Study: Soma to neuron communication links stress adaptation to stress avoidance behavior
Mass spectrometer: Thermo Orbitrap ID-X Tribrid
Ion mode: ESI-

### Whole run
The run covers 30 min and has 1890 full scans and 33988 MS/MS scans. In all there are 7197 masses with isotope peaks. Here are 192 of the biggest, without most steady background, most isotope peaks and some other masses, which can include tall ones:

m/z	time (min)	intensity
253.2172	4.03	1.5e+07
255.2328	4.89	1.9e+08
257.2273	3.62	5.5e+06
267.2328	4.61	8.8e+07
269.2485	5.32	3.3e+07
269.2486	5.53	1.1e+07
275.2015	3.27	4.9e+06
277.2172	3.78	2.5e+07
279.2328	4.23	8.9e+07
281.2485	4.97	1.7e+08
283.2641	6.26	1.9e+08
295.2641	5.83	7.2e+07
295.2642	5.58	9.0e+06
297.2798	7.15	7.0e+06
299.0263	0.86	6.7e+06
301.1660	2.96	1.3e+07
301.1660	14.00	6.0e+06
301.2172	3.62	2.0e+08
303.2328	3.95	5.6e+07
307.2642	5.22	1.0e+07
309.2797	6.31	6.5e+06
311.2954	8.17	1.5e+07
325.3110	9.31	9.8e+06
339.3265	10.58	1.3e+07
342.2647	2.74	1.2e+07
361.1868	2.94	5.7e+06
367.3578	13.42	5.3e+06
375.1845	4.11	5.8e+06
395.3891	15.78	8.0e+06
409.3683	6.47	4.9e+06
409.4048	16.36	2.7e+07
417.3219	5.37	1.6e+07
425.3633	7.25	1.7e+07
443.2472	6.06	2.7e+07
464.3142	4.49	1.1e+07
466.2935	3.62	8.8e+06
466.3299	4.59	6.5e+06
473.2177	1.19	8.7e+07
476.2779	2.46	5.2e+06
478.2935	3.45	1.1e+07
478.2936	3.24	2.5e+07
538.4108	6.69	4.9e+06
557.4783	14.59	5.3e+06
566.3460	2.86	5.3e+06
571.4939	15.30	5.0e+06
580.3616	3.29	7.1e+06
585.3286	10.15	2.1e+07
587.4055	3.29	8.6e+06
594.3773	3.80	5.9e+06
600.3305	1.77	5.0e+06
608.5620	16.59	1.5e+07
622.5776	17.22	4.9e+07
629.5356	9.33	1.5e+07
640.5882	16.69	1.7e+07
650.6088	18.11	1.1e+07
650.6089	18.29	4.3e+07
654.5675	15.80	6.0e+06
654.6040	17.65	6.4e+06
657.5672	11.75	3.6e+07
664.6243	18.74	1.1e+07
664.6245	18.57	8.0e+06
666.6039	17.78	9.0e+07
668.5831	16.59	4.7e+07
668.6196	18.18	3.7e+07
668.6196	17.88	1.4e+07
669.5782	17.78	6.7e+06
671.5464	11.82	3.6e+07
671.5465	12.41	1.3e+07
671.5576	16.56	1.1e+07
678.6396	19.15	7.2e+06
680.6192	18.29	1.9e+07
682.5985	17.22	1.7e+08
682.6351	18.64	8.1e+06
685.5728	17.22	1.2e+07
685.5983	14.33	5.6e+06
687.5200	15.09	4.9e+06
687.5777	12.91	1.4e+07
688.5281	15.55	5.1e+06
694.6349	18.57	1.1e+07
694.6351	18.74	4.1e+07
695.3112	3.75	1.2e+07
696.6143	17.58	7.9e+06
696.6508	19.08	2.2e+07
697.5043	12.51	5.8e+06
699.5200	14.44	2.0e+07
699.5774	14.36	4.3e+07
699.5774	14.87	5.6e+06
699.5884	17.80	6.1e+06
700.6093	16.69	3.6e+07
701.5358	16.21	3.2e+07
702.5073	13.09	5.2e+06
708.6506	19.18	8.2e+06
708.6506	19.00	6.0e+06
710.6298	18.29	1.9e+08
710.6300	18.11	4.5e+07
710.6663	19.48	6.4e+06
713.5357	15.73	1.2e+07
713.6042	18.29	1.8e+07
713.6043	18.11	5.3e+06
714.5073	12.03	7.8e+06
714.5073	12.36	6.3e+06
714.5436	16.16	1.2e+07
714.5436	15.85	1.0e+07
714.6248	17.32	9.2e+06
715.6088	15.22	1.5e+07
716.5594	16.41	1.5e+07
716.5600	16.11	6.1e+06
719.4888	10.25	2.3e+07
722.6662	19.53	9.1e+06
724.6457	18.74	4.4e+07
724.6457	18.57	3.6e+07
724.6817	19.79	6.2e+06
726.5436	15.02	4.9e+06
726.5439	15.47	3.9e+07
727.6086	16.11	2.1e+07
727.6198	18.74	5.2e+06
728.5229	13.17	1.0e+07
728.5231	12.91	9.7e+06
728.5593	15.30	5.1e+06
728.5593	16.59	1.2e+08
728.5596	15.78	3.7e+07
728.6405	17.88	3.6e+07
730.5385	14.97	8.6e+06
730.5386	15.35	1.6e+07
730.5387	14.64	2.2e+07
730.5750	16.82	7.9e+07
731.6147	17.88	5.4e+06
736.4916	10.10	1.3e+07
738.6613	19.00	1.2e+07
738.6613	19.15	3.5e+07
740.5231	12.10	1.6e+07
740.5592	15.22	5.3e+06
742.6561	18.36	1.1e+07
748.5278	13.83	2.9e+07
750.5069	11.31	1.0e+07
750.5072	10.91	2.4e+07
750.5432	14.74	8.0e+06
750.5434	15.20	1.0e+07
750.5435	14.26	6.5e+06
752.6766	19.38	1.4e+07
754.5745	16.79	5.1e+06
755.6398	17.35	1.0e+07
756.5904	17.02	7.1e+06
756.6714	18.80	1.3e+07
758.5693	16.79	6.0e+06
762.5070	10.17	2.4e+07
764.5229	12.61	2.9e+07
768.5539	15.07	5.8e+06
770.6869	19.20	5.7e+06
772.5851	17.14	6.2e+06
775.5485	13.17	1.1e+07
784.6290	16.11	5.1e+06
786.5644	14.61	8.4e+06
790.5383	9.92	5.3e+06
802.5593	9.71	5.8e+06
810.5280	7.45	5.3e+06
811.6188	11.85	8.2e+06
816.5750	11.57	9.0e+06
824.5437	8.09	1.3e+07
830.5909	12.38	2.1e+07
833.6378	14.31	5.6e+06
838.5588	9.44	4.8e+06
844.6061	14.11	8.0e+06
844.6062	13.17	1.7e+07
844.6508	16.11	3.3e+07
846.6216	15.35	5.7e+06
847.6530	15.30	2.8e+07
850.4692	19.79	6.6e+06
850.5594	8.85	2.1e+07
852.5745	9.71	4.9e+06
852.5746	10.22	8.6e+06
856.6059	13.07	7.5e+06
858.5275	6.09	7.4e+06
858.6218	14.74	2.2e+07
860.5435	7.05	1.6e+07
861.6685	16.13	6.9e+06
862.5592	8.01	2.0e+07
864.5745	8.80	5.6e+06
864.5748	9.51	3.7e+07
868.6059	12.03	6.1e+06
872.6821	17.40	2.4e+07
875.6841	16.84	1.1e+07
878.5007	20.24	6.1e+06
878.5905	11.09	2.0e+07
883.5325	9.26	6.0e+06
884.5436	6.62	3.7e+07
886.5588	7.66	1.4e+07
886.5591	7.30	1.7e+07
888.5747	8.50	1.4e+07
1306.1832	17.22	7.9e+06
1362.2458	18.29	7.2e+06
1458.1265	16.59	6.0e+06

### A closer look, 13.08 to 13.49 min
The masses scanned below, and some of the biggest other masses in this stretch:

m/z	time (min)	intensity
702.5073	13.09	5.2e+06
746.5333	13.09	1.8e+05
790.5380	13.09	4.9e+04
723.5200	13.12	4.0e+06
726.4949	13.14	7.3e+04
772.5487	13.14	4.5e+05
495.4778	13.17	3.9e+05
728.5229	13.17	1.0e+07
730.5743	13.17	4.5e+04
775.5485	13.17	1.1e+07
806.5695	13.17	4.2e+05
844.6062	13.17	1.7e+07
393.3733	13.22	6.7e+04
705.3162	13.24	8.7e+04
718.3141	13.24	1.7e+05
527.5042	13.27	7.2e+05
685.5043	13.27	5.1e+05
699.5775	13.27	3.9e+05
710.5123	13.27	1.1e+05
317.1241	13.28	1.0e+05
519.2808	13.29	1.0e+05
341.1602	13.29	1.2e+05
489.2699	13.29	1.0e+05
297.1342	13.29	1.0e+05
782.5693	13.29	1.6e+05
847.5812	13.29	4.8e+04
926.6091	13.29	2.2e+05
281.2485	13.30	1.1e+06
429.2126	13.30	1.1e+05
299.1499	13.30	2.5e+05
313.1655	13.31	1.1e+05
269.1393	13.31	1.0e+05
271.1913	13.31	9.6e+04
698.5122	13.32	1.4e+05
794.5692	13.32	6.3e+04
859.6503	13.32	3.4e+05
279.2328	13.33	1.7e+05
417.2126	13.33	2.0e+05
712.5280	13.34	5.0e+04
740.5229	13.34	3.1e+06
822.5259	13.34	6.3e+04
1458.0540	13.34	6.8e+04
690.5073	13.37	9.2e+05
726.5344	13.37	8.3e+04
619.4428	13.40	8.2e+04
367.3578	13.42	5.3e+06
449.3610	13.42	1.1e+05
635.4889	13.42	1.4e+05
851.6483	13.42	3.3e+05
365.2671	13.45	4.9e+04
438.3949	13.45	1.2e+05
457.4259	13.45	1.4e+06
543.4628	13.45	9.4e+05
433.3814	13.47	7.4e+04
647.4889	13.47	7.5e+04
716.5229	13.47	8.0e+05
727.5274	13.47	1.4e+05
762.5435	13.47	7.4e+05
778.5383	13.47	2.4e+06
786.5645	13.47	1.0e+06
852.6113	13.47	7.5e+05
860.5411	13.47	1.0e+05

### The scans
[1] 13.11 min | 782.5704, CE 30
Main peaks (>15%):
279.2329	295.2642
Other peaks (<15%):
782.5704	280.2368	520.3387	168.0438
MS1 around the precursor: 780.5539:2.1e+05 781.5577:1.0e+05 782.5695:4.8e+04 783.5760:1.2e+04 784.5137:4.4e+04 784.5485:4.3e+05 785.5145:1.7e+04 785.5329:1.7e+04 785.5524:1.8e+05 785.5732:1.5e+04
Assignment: C44H81NO8P-; most likely C44H82NO8P as [M-H]-. No structure assigned. Confidence 0.98. Class: Glycerophospholipids.
Assigned peaks: 279.2329 C18H31O2-; 295.2642 C19H35O2-; 782.5704 C44H81NO8P- (precursor)

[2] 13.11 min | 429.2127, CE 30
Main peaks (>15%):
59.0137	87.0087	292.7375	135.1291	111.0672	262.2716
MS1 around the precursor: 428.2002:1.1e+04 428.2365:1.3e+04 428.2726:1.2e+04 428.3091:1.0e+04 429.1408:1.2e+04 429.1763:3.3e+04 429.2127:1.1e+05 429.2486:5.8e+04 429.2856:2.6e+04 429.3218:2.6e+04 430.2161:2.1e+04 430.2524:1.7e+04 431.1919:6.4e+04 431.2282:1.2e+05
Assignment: Ion formula C21H33O9-; adduct and structure open. A better scan would help confirm this. Confidence 0.93. The spectrum may be mixed.
Assigned peaks: 59.0137 C2H3O2-; 87.0087 C3H3O3-

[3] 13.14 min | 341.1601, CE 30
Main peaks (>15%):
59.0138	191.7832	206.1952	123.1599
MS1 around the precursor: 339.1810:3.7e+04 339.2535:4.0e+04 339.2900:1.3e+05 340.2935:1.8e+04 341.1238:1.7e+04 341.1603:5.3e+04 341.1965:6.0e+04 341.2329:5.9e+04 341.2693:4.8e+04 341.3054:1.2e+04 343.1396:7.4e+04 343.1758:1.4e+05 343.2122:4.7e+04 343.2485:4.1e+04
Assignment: Tentative composition C17H25O7-. The spectrum may be mixed.

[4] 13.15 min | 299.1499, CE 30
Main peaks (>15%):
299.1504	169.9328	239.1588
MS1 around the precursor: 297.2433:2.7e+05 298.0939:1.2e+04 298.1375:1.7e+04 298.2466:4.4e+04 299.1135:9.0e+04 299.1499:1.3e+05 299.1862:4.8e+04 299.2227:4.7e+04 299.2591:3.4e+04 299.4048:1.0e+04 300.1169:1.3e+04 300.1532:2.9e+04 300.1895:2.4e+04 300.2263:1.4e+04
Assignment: Ion formula C15H23O6-; adduct and structure open. A better scan would help confirm this. The spectrum may be mixed.

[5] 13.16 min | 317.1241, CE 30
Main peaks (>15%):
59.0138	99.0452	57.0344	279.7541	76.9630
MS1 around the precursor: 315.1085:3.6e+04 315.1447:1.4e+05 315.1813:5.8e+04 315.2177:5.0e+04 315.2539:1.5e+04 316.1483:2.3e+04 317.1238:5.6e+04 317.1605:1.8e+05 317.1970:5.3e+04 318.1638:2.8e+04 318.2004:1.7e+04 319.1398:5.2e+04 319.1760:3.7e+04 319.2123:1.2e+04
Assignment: Ion formula C14H21O8-; adduct and structure open. A better scan would help confirm this. Confidence 0.97. The spectrum may be mixed.
Assigned peaks: 57.0344 C3H5O-; 59.0138 C2H3O2-; 99.0452 C5H7O2-

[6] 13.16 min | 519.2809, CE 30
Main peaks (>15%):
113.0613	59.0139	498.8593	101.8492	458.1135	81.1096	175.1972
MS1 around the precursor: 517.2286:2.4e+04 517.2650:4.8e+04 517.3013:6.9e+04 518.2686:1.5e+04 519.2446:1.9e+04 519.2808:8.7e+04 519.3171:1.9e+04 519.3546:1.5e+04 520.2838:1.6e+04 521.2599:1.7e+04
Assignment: Tentative composition C25H43O11-. A better scan would help confirm this. Some main peaks are unassigned, so the spectrum may be mixed.

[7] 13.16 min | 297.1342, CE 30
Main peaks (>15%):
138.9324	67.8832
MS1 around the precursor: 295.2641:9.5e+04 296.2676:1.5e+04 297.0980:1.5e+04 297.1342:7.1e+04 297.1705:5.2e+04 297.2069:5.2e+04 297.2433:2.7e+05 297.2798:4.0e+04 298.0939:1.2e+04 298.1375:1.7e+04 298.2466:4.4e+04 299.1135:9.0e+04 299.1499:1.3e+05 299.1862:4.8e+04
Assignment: Tentative composition C15H21O6-. A better scan would help confirm this. The spectrum may be mixed.

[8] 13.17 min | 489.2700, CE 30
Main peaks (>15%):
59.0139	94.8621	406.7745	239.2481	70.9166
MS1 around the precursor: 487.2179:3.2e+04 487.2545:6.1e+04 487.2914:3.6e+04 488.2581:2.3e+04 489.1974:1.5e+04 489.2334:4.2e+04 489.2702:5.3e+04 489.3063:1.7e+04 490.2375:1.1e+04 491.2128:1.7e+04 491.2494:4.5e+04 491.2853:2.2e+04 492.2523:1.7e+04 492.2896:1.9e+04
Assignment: Tentative composition C24H41O10-. A better scan would help confirm this. Some main peaks are unassigned, so the spectrum may be mixed. The spectrum may be mixed.

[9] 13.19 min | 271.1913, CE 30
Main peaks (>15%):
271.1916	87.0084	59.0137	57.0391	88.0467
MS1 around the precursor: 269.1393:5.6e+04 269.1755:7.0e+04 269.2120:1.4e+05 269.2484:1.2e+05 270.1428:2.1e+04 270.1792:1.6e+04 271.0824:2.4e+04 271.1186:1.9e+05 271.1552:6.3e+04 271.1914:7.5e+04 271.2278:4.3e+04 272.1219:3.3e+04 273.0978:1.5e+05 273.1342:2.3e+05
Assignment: Ion formula C15H27O4-; adduct and structure open. Confidence 0.98.
Assigned peaks: 59.0137 C2H3O2-; 87.0084 C3H3O3-; 271.1916 C15H27O4- (precursor)

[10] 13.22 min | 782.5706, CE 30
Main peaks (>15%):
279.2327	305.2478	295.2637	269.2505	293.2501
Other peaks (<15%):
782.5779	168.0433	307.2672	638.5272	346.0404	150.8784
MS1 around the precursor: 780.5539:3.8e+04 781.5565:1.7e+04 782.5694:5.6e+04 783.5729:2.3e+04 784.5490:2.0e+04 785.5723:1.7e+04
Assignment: C44H81NO8P-; most likely C44H82NO8P as [M-H]-. No structure assigned. Confidence 0.85. Class: Glycerophospholipids.
Assigned peaks: 168.0433 C4H11NO4P-; 279.2327 C18H31O2-; 295.2637 C19H35O2-; 305.2478 C20H33O2-; 638.5272 C38H73NO4P-; 782.5779 C44H81NO8P- (precursor)

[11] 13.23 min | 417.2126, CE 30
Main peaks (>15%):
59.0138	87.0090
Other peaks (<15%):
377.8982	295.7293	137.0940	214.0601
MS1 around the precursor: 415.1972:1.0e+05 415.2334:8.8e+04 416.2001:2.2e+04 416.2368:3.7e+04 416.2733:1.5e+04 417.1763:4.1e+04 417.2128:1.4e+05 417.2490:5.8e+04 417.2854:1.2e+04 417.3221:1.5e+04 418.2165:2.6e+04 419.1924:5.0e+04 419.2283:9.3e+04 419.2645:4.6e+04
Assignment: Tentative composition C20H33O9-. Confidence 0.65.
Assigned peaks: 59.0138 C2H3O2-; 87.0090 C3H3O3-

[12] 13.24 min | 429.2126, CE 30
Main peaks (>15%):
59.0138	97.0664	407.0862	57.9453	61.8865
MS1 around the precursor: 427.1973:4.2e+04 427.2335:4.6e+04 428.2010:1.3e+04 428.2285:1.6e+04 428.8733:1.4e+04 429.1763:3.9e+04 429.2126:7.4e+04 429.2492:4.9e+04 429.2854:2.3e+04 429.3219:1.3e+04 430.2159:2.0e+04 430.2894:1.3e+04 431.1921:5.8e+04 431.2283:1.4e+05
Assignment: Tentative composition C21H33O9-. Confidence 0.77. The spectrum may be mixed.
Assigned peaks: 59.0138 C2H3O2-; 97.0664 C6H9O-

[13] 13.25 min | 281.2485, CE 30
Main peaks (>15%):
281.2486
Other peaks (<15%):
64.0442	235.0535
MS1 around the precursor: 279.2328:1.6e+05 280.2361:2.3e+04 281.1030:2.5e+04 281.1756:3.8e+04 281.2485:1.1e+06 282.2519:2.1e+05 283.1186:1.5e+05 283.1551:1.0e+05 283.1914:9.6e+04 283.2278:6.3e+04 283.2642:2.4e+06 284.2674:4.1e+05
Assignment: Tentative composition C18H33O2-. A better scan would help confirm this.

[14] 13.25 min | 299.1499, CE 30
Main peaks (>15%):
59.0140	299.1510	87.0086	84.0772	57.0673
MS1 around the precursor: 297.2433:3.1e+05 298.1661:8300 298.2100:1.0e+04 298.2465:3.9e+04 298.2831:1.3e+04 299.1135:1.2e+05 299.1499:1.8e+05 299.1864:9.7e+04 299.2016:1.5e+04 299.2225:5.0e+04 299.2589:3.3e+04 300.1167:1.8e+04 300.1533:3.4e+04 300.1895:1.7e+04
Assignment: Ion formula C15H23O6-; adduct and structure open. A better scan would help confirm this. Confidence 0.94. The spectrum may be mixed.
Assigned peaks: 59.0140 C2H3O2-; 87.0086 C3H3O3-; 299.1510 C15H23O6- (precursor)

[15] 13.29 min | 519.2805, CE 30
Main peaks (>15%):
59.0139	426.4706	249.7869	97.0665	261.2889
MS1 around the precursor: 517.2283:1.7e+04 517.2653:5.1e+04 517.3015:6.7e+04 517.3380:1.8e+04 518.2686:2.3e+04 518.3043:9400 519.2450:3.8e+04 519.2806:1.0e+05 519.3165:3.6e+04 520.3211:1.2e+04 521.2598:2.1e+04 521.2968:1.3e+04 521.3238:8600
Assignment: Tentative composition C25H43O11-. Another ion of the same compound would help confirm this. Confidence 0.77.
Assigned peaks: 59.0139 C2H3O2-; 97.0665 C6H9O-

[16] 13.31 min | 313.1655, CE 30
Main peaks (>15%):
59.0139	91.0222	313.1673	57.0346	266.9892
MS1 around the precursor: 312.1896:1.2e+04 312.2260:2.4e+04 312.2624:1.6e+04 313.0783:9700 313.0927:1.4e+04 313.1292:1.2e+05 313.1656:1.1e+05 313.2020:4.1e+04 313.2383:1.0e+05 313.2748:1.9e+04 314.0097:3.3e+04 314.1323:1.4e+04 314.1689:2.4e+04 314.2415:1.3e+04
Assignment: Tentative composition C16H25O6-. A better scan would help confirm this. Confidence 0.88. The spectrum may be mixed.
Assigned peaks: 57.0346 C3H5O-; 59.0139 C2H3O2-; 313.1673 C16H25O6- (precursor)

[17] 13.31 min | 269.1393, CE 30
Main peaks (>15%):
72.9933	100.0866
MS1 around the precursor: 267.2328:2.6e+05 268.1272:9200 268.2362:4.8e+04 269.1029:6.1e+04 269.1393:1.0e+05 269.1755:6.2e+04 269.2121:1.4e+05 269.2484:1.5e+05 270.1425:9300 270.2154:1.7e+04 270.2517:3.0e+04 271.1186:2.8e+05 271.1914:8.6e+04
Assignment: Tentative composition C14H21O5-. A better scan would help confirm this. Confidence 0.71. The spectrum may be mixed.
Assigned peaks: 72.9933 C2HO3-

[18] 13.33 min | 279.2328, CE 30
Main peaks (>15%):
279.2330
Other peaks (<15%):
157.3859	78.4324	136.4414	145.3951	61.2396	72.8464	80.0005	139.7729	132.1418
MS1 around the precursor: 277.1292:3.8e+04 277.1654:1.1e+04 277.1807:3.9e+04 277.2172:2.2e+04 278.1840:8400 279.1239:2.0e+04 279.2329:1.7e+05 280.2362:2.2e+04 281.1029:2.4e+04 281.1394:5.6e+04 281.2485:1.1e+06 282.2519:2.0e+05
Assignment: Tentative composition C18H31O2-. A better scan would help confirm this.

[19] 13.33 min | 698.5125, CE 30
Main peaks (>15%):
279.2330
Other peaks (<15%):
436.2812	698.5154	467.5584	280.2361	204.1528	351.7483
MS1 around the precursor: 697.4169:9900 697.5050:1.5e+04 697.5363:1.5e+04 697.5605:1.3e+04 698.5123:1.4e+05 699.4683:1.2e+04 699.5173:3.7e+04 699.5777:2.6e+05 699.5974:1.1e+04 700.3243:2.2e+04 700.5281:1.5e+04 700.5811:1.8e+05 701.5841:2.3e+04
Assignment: C39H73NO7P-; most likely C39H74NO7P as [M-H]-. No structure assigned. Confidence 0.97. Class: Glycerophospholipids.
Assigned peaks: 279.2330 C18H31O2-; 698.5154 C39H73NO7P- (precursor)

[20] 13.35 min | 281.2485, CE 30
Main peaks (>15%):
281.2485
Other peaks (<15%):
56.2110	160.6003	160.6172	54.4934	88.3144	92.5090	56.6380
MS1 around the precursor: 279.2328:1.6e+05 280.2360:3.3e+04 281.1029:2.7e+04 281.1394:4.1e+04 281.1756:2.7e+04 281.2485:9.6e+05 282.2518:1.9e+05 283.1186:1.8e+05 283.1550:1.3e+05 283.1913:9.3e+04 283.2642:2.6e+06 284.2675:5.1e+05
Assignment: Tentative composition C18H33O2-. A better scan would help confirm this.

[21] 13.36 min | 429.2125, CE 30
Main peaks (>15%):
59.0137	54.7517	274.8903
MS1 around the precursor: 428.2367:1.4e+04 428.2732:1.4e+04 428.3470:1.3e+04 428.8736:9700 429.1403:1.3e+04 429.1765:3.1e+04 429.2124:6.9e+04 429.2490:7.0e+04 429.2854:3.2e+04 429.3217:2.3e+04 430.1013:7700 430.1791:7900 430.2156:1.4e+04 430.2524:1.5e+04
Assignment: Ion formula C21H33O9-; adduct and structure open. A better scan would help confirm this. Confidence 0.97. The spectrum may be mixed.
Assigned peaks: 59.0137 C2H3O2-

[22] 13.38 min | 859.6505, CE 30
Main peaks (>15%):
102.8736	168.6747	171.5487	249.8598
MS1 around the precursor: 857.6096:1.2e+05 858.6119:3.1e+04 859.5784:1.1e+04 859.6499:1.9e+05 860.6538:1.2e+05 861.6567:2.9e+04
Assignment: Tentative composition C48H91O12-. A better scan would help confirm this. Some main peaks are unassigned, so the spectrum may be mixed.

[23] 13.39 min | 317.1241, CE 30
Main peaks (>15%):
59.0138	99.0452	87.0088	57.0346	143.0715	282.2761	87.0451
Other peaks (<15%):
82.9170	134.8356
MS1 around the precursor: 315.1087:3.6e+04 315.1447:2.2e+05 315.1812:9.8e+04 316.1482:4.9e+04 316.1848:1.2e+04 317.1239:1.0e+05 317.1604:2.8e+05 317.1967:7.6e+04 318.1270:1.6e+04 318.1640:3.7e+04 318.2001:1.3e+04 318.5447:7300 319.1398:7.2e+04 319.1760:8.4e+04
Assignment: Ion formula C14H21O8-; adduct and structure open. Confidence 0.95.
Assigned peaks: 57.0346 C3H5O-; 59.0138 C2H3O2-; 87.0088 C3H3O3-; 87.0451 C4H7O2-; 99.0452 C5H7O2-; 143.0715 C7H11O3-

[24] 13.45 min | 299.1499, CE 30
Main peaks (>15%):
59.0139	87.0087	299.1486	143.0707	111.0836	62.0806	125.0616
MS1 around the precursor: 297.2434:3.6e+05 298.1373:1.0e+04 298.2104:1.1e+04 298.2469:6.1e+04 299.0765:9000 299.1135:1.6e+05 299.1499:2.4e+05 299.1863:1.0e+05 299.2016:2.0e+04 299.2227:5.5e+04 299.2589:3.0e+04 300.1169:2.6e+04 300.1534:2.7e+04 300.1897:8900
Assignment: Ion formula C15H23O6-; adduct and structure open. Confidence 0.93.
Assigned peaks: 59.0139 C2H3O2-; 87.0087 C3H3O3-; 125.0616 C7H9O2-; 143.0707 C7H11O3-; 299.1486 C15H23O6- (precursor)

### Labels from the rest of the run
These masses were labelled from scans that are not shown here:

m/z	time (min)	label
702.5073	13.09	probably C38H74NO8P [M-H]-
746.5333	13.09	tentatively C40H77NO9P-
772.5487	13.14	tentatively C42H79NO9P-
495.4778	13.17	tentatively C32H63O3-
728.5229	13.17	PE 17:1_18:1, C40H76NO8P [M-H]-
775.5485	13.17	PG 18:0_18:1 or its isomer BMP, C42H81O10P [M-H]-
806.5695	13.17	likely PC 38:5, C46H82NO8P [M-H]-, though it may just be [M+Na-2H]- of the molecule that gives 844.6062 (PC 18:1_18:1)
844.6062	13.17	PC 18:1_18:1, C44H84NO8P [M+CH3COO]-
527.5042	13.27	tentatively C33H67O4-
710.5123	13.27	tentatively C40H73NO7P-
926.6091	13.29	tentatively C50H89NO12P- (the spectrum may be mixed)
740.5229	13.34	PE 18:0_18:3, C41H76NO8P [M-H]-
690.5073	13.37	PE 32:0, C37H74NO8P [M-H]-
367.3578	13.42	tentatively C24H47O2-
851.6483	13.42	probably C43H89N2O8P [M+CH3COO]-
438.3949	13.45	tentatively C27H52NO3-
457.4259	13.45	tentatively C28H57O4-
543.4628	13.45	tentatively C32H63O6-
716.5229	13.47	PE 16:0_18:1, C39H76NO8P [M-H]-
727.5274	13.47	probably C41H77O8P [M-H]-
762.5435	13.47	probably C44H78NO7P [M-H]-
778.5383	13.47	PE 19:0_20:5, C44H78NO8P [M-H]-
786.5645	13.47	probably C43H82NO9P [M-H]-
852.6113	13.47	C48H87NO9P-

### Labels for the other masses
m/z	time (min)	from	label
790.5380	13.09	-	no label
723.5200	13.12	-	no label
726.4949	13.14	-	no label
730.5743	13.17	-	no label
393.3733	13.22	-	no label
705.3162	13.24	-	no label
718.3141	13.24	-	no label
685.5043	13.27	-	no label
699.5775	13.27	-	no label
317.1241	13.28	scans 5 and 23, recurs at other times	probably C14H21O8- (the spectrum may be mixed) (perhaps background, or a peak's tail)
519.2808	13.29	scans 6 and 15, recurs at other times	tentatively C25H43O11- (the spectrum may be mixed) (perhaps background, or a peak's tail)
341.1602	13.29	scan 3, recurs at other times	tentatively C17H25O7- (the spectrum may be mixed) (perhaps background, or a peak's tail)
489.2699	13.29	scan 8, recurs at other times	tentatively C24H41O10- (the spectrum may be mixed) (perhaps background, or a peak's tail)
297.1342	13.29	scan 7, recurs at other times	tentatively C15H21O6- (the spectrum may be mixed) (perhaps background, or a peak's tail)
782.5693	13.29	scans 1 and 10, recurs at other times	probably C44H82NO8P [M-H]- (perhaps background, or a peak's tail)
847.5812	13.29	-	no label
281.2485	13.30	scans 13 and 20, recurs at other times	tentatively C18H33O2- (perhaps background, or a peak's tail)
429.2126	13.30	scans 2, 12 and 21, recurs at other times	probably C21H33O9- (the spectrum may be mixed) (perhaps background, or a peak's tail)
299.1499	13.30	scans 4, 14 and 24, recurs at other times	probably C15H23O6- (the spectrum may be mixed) (perhaps background, or a peak's tail)
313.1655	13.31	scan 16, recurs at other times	tentatively C16H25O6- (the spectrum may be mixed) (perhaps background, or a peak's tail)
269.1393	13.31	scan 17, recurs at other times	tentatively C14H21O5- (the spectrum may be mixed) (perhaps background, or a peak's tail)
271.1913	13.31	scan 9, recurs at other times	C15H27O4- (perhaps background, or a peak's tail)
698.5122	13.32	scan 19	probably C39H74NO7P [M-H]-
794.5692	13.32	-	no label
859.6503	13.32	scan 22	tentatively C48H91O12- (the spectrum may be mixed)
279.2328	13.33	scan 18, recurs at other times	tentatively C18H31O2- (perhaps background, or a peak's tail)
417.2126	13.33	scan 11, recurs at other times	tentatively C20H33O9- (perhaps background, or a peak's tail)
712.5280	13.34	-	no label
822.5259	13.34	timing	probably [M-H+CH3COONa]- of the molecule that gives 740.5229 (PE 18:0_18:3)
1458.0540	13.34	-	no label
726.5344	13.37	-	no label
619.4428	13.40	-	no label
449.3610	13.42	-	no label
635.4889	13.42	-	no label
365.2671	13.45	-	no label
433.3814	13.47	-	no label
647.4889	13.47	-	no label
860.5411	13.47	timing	probably [M-H+CH3COONa]- of the molecule that gives 778.5383 (PE 19:0_20:5)

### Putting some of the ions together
- At 13.34 min, 2 masses probably come from one molecule, PE 18:0_18:3 (C41H76NO8P): 740.5229 [M-H]- and 822.5259 [M-H+CH3COONa]-.
- At 13.47 min, 2 masses probably come from one molecule, PE 19:0_20:5 (C44H78NO8P): 778.5383 [M-H]- and 860.5411 [M-H+CH3COONa]-.